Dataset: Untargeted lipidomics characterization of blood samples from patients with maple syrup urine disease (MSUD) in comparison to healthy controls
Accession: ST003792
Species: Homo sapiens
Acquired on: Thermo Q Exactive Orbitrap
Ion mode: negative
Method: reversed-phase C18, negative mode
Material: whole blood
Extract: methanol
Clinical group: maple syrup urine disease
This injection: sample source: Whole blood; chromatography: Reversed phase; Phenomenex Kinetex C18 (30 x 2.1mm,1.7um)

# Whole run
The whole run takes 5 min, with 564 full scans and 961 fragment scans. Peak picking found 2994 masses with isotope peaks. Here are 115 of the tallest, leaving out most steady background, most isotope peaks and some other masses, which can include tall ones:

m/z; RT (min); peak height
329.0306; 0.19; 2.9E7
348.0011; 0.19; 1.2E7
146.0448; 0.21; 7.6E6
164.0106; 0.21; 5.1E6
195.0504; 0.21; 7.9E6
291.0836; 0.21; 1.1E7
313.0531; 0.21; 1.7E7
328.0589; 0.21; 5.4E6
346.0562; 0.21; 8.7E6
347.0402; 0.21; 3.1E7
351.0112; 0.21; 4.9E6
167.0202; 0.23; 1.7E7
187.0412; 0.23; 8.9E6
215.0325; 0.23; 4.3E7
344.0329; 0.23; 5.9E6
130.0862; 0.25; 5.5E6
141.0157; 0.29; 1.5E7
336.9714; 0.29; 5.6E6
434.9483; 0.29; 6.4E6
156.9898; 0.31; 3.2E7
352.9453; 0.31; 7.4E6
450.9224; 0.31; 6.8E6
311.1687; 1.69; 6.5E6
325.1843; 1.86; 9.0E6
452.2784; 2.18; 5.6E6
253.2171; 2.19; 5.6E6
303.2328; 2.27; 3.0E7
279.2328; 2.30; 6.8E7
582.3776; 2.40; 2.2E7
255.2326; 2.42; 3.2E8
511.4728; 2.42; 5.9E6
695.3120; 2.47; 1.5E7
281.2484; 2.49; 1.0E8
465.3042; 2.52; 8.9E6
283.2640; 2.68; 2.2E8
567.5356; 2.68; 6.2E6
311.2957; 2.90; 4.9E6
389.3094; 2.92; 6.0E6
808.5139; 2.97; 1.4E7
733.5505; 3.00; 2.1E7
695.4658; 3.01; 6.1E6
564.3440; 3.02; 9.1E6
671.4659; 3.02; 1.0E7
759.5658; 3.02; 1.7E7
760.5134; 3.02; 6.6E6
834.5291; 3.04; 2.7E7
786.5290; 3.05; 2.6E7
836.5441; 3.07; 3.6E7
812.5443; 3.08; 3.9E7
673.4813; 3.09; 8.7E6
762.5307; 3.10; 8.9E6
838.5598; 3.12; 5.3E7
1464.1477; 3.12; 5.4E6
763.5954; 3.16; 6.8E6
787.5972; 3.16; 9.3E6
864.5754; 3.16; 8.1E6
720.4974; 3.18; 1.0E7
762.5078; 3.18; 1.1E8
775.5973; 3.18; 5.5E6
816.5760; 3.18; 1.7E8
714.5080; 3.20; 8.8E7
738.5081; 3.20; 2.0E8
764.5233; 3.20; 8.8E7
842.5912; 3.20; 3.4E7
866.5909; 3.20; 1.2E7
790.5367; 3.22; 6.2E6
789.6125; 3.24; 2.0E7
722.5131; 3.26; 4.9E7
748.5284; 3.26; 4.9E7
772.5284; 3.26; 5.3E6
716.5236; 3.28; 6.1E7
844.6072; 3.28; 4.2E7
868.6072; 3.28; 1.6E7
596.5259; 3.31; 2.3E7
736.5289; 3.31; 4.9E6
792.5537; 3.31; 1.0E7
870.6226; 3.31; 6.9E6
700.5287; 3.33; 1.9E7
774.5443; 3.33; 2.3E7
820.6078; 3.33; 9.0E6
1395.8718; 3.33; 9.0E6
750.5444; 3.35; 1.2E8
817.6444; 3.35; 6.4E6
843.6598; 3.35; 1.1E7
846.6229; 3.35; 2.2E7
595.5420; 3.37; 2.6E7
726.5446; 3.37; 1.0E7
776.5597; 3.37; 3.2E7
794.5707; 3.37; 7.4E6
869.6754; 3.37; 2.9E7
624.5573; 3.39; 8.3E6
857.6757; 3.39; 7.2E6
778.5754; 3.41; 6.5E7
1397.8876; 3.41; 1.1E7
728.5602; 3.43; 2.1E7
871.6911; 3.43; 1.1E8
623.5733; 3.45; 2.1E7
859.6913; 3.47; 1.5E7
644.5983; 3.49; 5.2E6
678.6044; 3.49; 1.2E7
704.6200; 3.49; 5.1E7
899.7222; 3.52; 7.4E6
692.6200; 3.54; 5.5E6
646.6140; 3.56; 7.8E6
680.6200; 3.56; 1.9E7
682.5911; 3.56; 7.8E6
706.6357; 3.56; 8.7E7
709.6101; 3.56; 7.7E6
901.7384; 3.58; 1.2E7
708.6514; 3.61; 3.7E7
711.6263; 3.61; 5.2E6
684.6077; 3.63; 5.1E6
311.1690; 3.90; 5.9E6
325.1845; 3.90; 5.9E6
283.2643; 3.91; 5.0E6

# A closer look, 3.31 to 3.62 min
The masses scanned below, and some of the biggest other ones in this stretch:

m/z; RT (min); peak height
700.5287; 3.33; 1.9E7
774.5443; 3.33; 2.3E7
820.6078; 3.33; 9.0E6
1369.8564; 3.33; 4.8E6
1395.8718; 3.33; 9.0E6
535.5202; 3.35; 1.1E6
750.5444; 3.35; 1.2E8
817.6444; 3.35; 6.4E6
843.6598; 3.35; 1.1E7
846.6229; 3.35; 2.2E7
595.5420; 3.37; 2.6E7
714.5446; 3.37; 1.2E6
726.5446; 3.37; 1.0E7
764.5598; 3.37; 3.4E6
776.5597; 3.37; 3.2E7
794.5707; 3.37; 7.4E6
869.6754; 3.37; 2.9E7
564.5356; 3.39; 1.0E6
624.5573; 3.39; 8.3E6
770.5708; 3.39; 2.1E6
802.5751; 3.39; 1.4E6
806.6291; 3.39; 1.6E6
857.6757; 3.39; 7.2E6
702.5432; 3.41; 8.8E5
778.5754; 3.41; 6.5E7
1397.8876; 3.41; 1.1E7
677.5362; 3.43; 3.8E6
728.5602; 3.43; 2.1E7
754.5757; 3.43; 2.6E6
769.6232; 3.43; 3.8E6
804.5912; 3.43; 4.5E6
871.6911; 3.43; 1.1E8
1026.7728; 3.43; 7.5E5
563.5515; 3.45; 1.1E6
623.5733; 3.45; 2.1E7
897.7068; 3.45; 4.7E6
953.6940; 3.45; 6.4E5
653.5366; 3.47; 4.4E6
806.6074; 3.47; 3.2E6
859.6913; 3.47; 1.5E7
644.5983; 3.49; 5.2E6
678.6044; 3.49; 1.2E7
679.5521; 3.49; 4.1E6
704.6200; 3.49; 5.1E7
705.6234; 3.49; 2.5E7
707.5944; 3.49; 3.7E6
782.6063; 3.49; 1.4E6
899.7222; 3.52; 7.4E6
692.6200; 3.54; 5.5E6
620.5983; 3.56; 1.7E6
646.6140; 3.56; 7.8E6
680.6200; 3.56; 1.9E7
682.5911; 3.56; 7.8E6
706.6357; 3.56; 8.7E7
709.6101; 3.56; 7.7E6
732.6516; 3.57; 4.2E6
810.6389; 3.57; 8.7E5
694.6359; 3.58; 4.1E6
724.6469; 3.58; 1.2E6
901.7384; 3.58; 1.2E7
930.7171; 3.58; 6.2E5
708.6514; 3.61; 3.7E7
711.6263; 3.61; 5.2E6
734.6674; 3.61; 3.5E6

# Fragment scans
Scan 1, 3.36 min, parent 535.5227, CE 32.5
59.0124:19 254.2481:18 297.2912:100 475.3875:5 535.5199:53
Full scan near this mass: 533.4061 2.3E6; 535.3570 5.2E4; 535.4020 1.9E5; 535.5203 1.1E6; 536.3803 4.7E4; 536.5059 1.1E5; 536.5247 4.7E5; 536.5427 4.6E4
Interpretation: C34H67N2O2-; most likely C34H68N2O2 as [M-H]-. No structure assigned. (p = 0.98).
Peaks:
254.2481 C16H32NO-
297.2912 C18H37N2O-
535.5199 C34H67N2O2- (precursor)
Possible structures for C34H68N2O2 [M-H]- (probability):
N-[2-(hexadecanoylamino)ethyl]hexadecanamide, CCCCCCCCCCCCCCCC(=O)NCCNC(=O)CCCCCCCCCCCCCCC, p=0.45
2-hexyl-N-[2-(2-hexyldecanoylamino)ethyl]decanamide, CCCCCCCCC(CCCCCC)C(=O)NCCNC(=O)C(CCCCCC)CCCCCCCC, p=0.04
none of these, p=0.51

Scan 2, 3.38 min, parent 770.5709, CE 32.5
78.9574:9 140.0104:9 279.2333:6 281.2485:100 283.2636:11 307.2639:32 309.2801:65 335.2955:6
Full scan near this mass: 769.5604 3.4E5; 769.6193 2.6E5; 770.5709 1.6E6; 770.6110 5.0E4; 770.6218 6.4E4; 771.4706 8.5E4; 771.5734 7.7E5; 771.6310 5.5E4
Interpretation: [M-H]- of PE 18:1_20:1, C43H82NO8P (rule-based lipid annotation).
Peaks:
279.2333 C18H31O2-
281.2485 C18H33O2-
283.2636 C18H35O2-
307.2639 C20H35O2-
309.2801 C20H37O2-
335.2955 C22H39O2-

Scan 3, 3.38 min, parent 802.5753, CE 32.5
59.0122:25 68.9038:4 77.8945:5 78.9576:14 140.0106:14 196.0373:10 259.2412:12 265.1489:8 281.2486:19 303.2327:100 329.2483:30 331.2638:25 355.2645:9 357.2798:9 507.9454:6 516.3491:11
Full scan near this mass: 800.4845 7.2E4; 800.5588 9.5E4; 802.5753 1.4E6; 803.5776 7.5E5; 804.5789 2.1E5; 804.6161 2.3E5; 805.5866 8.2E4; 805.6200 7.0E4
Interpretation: Tentative composition C47H81NO7P-. (p = 0.70).
Peaks:
140.0106 C6H4O4-•
196.0373 C5H11NO5P-
281.2486 C18H33O2-
303.2327 C20H31O2-
329.2483 C22H33O2-
331.2638 C22H35O2-
355.2645 C24H35O2-
357.2798 C24H37O2-

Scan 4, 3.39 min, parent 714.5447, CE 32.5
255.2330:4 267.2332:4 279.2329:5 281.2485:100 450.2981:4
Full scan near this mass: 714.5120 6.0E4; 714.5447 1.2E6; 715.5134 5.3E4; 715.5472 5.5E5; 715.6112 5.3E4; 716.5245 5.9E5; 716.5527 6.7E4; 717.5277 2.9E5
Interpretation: C40H77NO7P-; most likely C40H78NO7P as [M-H]-. No structure assigned. (p = 0.96). Class: Glycerophospholipids.
Peaks:
255.2330 C16H31O2-
267.2332 C17H31O2-
279.2329 C18H31O2-
281.2485 C18H33O2-
450.2981 C22H45NO6P-

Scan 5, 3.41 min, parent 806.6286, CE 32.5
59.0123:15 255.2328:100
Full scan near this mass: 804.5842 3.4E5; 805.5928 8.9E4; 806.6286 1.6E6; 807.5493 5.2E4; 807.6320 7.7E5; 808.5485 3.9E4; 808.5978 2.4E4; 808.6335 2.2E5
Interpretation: C44H89NO9P-; most likely C42H86NO7P as [M+CH3COO]-. No structure assigned. (p = 0.95). Class: Glycerophospholipids.
Peaks:
255.2328 C16H31O2-

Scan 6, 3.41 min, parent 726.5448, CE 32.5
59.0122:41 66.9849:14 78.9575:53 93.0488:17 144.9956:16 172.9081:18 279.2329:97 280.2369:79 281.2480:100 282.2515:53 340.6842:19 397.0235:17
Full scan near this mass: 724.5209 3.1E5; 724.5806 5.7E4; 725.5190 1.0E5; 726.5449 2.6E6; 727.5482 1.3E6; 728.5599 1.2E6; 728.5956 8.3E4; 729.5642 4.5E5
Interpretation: C41H77NO7P-; most likely C41H78NO7P as [M-H]-. No structure assigned. Some main peaks are unassigned, so the spectrum may be mixed.

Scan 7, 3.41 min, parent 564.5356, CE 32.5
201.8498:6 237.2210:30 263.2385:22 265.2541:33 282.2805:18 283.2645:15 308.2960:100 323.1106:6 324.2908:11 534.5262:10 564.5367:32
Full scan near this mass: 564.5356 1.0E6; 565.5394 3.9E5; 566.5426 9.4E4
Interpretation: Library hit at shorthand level: Cer 36:1;O2 | C36H71NO3 | [M-H]-.
Peaks:
263.2385 C18H31O-
265.2541 C18H33O-
282.2805 C18H36NO-
283.2645 C18H35O2-
308.2960 C20H38NO-
324.2908 C20H38NO2-
534.5262 C35H68NO2- (CH2O lost)
564.5367 C36H70NO3- (precursor)

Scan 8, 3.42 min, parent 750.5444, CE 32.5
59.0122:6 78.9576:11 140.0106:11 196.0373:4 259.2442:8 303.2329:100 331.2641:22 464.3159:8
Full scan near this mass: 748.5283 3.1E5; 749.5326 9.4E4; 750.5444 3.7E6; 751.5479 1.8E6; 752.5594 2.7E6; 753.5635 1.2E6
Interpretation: C43H77NO7P-; most likely C43H78NO7P as [M-H]-. No structure assigned. (p = 0.98). Class: Glycerophospholipids.
Peaks:
140.0106 C6H4O4-•
196.0373 C5H11NO5P-
303.2329 C20H31O2-
331.2641 C22H35O2-

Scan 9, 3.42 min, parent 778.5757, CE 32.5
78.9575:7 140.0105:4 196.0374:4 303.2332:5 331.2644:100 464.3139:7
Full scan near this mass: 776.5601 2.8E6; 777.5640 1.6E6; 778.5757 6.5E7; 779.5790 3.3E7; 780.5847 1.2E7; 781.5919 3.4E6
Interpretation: Lipid PE O-40:5 (C45H82NO7P, [M-H]-); chains and positions are not fixed. (p = 0.96).
Peaks:
196.0374 C5H11NO5P-
303.2332 C20H31O2-
331.2644 C22H35O2-
464.3139 C23H47NO6P-

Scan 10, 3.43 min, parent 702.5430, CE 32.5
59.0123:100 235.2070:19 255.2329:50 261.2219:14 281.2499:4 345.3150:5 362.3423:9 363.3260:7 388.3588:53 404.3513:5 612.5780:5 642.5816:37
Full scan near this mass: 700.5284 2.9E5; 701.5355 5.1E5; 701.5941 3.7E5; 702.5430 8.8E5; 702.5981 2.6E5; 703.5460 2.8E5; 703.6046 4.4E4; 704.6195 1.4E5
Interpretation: Candidate ion formulas, none certain: C41H72N3O6-, score 0.67. If right, neutral C41H73N3O6, [M-H]-. Under C41H72N3O6-: assigned product ions: 388.3588 C26H46NO-, 363.3260 C24H43O2-, 362.3423 C24H44NO-, 345.3150 C24H41O-, 261.2219 C18H29O-, 255.2329 C16H31O2-, 235.2070 C16H27O-. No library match.

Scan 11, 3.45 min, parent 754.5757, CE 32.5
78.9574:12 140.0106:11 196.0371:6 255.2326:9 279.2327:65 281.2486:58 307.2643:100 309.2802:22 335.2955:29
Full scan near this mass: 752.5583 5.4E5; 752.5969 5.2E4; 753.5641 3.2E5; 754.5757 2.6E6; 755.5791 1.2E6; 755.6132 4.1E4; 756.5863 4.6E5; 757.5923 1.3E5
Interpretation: C43H81NO7P-; most likely C43H82NO7P as [M-H]-. No structure assigned. (p = 0.98).
Peaks:
140.0106 C6H4O4-•
196.0371 C5H11NO5P-
255.2326 C16H31O2-
279.2327 C18H31O2-
281.2486 C18H33O2-
307.2643 C20H35O2-
309.2802 C20H37O2-
335.2955 C22H39O2-

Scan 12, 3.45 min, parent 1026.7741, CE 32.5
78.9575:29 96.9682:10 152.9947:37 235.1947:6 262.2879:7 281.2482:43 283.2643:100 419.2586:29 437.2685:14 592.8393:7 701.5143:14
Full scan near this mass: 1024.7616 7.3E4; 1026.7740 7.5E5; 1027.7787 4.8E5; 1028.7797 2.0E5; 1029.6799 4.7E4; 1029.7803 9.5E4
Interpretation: [M-H]- of C58H110NO11P; a weak lead is CCCCCCCCC=CCCCCCCCC(=O)OC(COC(=O)CCCCCCCCCCCCCCCCC)COP(=O)(O)OCC(NC(=O)CCCCCCCCCCCCCCC)C(=O)O or something close to it. (p = 0.51). Class: Glycerophospholipids.
Peaks:
152.9947 C3H6O5P-
281.2482 C18H33O2-
283.2643 C18H35O2-
419.2586 C28H35O3-
437.2685 C28H37O4-
Possible structures for C58H110NO11P [M-H]- (probability):
CCCCCCCCC=CCCCCCCCC(=O)OC(COC(=O)CCCCCCCCCCCCCCCCC)COP(=O)(O)OCC(NC(=O)CCCCCCCCCCCCCCC)C(=O)O, p=0.38
none of these, p=0.62

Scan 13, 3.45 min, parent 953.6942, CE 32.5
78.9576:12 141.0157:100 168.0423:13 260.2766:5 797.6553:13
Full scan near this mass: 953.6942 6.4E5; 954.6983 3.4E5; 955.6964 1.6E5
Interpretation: Composition C51H99N2NaO10P-; not identified further. Another ion of the same compound would help confirm this. (p = 0.95)

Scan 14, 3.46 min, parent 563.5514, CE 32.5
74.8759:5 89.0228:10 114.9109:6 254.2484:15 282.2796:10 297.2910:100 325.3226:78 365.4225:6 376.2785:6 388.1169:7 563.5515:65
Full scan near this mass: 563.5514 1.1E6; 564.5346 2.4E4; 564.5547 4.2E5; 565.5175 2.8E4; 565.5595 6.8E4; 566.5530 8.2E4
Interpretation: C36H71N2O2-; most likely C36H72N2O2 as [M-H]-. No structure assigned. (p = 0.96).
Peaks:
254.2484 C16H32NO-
282.2796 C18H36NO-
297.2910 C18H37N2O-
325.3226 C20H41N2O-
563.5515 C36H71N2O2- (precursor)
Possible structures for C36H72N2O2 [M-H]- (probability):
N-[2-(hexadecanoylamino)ethyl]octadecanamide, CCCCCCCCCCCCCCCCCC(=O)NCCNC(=O)CCCCCCCCCCCCCCC, p=0.46
none of these, p=0.54

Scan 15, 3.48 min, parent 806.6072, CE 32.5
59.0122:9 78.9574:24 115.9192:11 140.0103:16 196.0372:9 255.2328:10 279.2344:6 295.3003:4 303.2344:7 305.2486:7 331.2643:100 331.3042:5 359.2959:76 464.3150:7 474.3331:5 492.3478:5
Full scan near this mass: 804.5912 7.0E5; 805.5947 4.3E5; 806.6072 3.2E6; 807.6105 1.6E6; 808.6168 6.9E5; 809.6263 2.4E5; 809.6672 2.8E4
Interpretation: C47H85NO7P-; most likely C47H86NO7P as [M-H]-. No structure assigned. (p = 0.91).
Peaks:
196.0372 C5H11NO5P-
255.2328 C16H31O2-
295.3003 C20H39O-
305.2486 C20H33O2-
331.2643 C22H35O2-
359.2959 C24H39O2-
464.3150 C23H47NO6P-

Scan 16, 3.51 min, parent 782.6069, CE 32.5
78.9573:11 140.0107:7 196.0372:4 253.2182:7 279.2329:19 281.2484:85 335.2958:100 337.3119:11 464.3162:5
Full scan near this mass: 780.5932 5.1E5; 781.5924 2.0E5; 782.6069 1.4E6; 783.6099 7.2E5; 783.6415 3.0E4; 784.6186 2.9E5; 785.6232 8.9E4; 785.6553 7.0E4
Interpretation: C45H85NO7P-; most likely C45H86NO7P as [M-H]-. No structure assigned. (p = 0.96).
Peaks:
196.0372 C5H11NO5P-
279.2329 C18H31O2-
281.2484 C18H33O2-
335.2958 C22H39O2-

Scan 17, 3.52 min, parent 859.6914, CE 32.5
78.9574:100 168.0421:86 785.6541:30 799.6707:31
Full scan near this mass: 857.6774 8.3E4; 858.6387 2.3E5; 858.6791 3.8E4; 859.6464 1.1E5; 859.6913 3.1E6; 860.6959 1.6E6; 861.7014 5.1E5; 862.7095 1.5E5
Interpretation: sphingomyelin; SM 42:1;O2; C47H95N2O6P; [M+HCOO]-.
Peaks:
168.0421 C4H11NO4P-
785.6541 C45H90N2O6P- (C3H6O2 lost)
799.6707 C46H92N2O6P- (C2H4O2 lost)

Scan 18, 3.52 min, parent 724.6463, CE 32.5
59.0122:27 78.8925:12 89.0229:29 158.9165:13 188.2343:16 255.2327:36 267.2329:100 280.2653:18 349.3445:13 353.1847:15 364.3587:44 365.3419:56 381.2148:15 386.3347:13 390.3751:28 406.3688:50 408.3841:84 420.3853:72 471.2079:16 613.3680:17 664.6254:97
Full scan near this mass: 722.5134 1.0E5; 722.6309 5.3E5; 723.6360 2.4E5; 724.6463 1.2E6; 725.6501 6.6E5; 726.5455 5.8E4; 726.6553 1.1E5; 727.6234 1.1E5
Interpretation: C42H83NO4, [M+CH3COO]-: Cer 42:1;O3 or an isomer (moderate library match).
Peaks:
255.2327 C16H31O2-
267.2329 C17H31O2-
364.3587 C24H46NO-
365.3419 C24H45O2-
406.3688 C26H48NO2-
408.3841 C26H50NO2-
420.3853 C27H50NO2-
664.6254 C42H82NO4- (C2H4O2 lost)

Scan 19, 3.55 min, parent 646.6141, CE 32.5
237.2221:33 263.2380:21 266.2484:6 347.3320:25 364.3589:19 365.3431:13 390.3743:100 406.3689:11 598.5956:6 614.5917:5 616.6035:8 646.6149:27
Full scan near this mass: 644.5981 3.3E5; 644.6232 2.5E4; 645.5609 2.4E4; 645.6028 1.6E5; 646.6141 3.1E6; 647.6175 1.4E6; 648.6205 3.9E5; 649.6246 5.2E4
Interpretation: C42H80NO3-; most likely C42H81NO3 as [M-H]-. No structure assigned. (p = 1.00).
Peaks:
237.2221 C16H29O-
263.2380 C18H31O-
266.2484 C17H32NO-
347.3320 C24H43O-
364.3589 C24H46NO-
365.3431 C24H45O2-
390.3743 C26H48NO-
406.3689 C26H48NO2-
616.6035 C41H78NO2- (CH2O lost)
646.6149 C42H80NO3- (precursor)

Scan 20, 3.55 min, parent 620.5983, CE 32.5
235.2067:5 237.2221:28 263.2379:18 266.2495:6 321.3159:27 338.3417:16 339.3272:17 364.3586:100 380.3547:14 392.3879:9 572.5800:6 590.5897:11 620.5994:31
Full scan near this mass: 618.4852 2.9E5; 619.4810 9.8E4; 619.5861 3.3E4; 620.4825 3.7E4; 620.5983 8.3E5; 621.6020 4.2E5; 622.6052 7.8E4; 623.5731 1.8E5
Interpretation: Level 3: C40H79NO3 | [M-H]- | Cer 40:1;O2 or isomer. Only the total of carbons and double bonds is known.
Peaks:
235.2067 C16H27O-
237.2221 C16H29O-
263.2379 C18H31O-
321.3159 C22H41O-
338.3417 C22H44NO-
339.3272 C22H43O2-
364.3586 C24H46NO-
620.5994 C40H78NO3- (precursor)

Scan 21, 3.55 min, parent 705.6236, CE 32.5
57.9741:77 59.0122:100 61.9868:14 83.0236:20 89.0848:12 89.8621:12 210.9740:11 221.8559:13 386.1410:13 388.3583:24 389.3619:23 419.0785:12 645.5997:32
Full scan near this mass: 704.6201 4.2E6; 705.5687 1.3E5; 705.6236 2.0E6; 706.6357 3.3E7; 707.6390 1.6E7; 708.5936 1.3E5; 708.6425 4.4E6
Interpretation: Tentative composition C44H82NO5-. What was isolated is the M+1 isotope of that ion.

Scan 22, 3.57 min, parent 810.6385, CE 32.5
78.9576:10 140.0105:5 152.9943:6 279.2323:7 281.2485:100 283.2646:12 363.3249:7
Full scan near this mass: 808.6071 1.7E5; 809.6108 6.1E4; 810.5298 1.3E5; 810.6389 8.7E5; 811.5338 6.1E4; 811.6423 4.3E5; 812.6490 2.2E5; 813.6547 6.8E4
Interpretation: Lipid PE O-42:3 (C47H90NO7P, [M-H]-); chains and positions are not fixed. (p = 0.92).
Peaks:
279.2323 C18H31O2-
281.2485 C18H33O2-
283.2646 C18H35O2-

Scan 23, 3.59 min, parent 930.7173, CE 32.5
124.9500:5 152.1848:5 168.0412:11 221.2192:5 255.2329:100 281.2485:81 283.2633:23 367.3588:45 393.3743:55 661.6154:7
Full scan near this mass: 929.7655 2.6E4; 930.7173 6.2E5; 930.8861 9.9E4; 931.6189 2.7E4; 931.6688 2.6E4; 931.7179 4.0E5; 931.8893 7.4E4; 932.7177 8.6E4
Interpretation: C52H101NO10P-; most likely C50H98NO8P as [M+CH3COO]-. No structure assigned. (p = 0.91).
Peaks:
255.2329 C16H31O2-
281.2485 C18H33O2-
283.2633 C18H35O2-
367.3588 C24H47O2-
393.3743 C26H49O2-

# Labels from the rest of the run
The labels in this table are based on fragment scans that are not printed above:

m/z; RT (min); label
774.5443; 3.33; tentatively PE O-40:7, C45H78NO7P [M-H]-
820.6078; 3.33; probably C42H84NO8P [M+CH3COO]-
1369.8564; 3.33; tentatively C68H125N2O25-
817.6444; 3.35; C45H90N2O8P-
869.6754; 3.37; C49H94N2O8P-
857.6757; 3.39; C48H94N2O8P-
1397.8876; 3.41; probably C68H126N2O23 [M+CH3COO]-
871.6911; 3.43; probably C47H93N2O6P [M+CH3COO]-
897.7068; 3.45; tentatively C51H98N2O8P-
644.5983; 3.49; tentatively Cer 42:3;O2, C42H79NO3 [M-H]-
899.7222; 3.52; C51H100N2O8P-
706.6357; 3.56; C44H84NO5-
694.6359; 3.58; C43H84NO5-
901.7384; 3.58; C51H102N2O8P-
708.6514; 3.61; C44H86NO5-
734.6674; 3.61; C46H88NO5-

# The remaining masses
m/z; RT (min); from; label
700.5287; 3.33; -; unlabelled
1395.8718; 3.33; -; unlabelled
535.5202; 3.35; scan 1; probably C34H68N2O2 [M-H]-
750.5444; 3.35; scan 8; probably C43H78NO7P [M-H]-
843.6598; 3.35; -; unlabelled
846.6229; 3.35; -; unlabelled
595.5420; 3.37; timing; probably [M+CH3COO]- of the molecule that gives 535.5202 (C34H68N2O2)
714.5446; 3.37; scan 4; probably C40H78NO7P [M-H]-
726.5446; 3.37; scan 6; probably C41H78NO7P [M-H]- (the spectrum may be mixed)
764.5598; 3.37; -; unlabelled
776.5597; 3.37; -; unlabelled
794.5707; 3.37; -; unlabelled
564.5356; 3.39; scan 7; putatively Cer 36:1;O2, C36H71NO3 [M-H]-
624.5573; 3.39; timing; probably [M+CH3COO]- of the molecule that gives 564.5356 (putatively Cer 36:1;O2)
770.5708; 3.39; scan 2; PE 18:1_20:1, C43H82NO8P [M-H]-
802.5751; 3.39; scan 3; tentatively C47H81NO7P-
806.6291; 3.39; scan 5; probably C42H86NO7P [M+CH3COO]-
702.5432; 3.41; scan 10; unlabelled
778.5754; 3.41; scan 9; PE O-40:5, C45H82NO7P [M-H]-
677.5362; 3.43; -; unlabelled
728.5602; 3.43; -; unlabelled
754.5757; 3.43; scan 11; probably C43H82NO7P [M-H]-
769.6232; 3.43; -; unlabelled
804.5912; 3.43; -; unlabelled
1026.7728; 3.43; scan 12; tentatively CCCCCCCCC=CCCCCCCCC(=O)OC(COC(=O)CCCCCCCCCCCCCCCCC)COP(=O)(O)OCC(NC(=O)CCCCCCCCCCCCCCC)C(=O)O or an isomer, C58H110NO11P [M-H]-
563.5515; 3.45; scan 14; probably C36H72N2O2 [M-H]-
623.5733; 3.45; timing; probably [M+CH3COO]- of the molecule that gives 563.5515 (C36H72N2O2)
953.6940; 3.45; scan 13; probably C51H99N2NaO10P-
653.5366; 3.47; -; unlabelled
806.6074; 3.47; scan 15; probably C47H86NO7P [M-H]-
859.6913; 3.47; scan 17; SM 42:1;O2, C47H95N2O6P [M+HCOO]-
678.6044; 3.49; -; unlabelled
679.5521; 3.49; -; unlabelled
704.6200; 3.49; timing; probably [M+CH3COO]- of the molecule that gives 644.5983 (tentatively Cer 42:3;O2)
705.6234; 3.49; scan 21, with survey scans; probably an isotope peak of 704.6200
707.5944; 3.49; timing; probably [M+NO3]- of the molecule that gives 644.5983 (tentatively Cer 42:3;O2)
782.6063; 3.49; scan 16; probably C45H86NO7P [M-H]-
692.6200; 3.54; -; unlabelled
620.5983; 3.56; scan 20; tentatively Cer 40:1;O2 or an isomer, C40H79NO3 [M-H]-
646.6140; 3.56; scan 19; probably C42H81NO3 [M-H]-
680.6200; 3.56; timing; probably [M+CH3COO]- of the molecule that gives 620.5983 (tentatively Cer 40:1;O2 or an isomer)
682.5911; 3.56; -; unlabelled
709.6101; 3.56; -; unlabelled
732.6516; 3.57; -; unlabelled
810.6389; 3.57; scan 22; PE O-42:3, C47H90NO7P [M-H]-
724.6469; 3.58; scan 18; tentatively Cer 42:1;O3 or an isomer, C42H83NO4 [M+CH3COO]-
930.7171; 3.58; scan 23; probably C50H98NO8P [M+CH3COO]-
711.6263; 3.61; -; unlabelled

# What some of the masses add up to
- At 3.35 min, 2 masses probably come from one molecule, C34H68N2O2: 535.5202 [M-H]- and 595.5420 [M+CH3COO]-.
- At 3.39 min, 2 masses probably come from one molecule, putatively Cer 36:1;O2 (C36H71NO3): 564.5356 [M-H]- and 624.5573 [M+CH3COO]-.
- At 3.45 min, 2 masses probably come from one molecule, C36H72N2O2: 563.5515 [M-H]- and 623.5733 [M+CH3COO]-.
- At 3.49 min, 3 masses probably come from one molecule, tentatively Cer 42:3;O2 (C42H79NO3): 644.5983 [M-H]-, 704.6200 [M+CH3COO]- and 707.5944 [M+NO3]-.
- At 3.56 min, 2 masses probably come from one molecule, tentatively Cer 40:1;O2 or an isomer (C40H79NO3): 620.5983 [M-H]- and 680.6200 [M+CH3COO]-.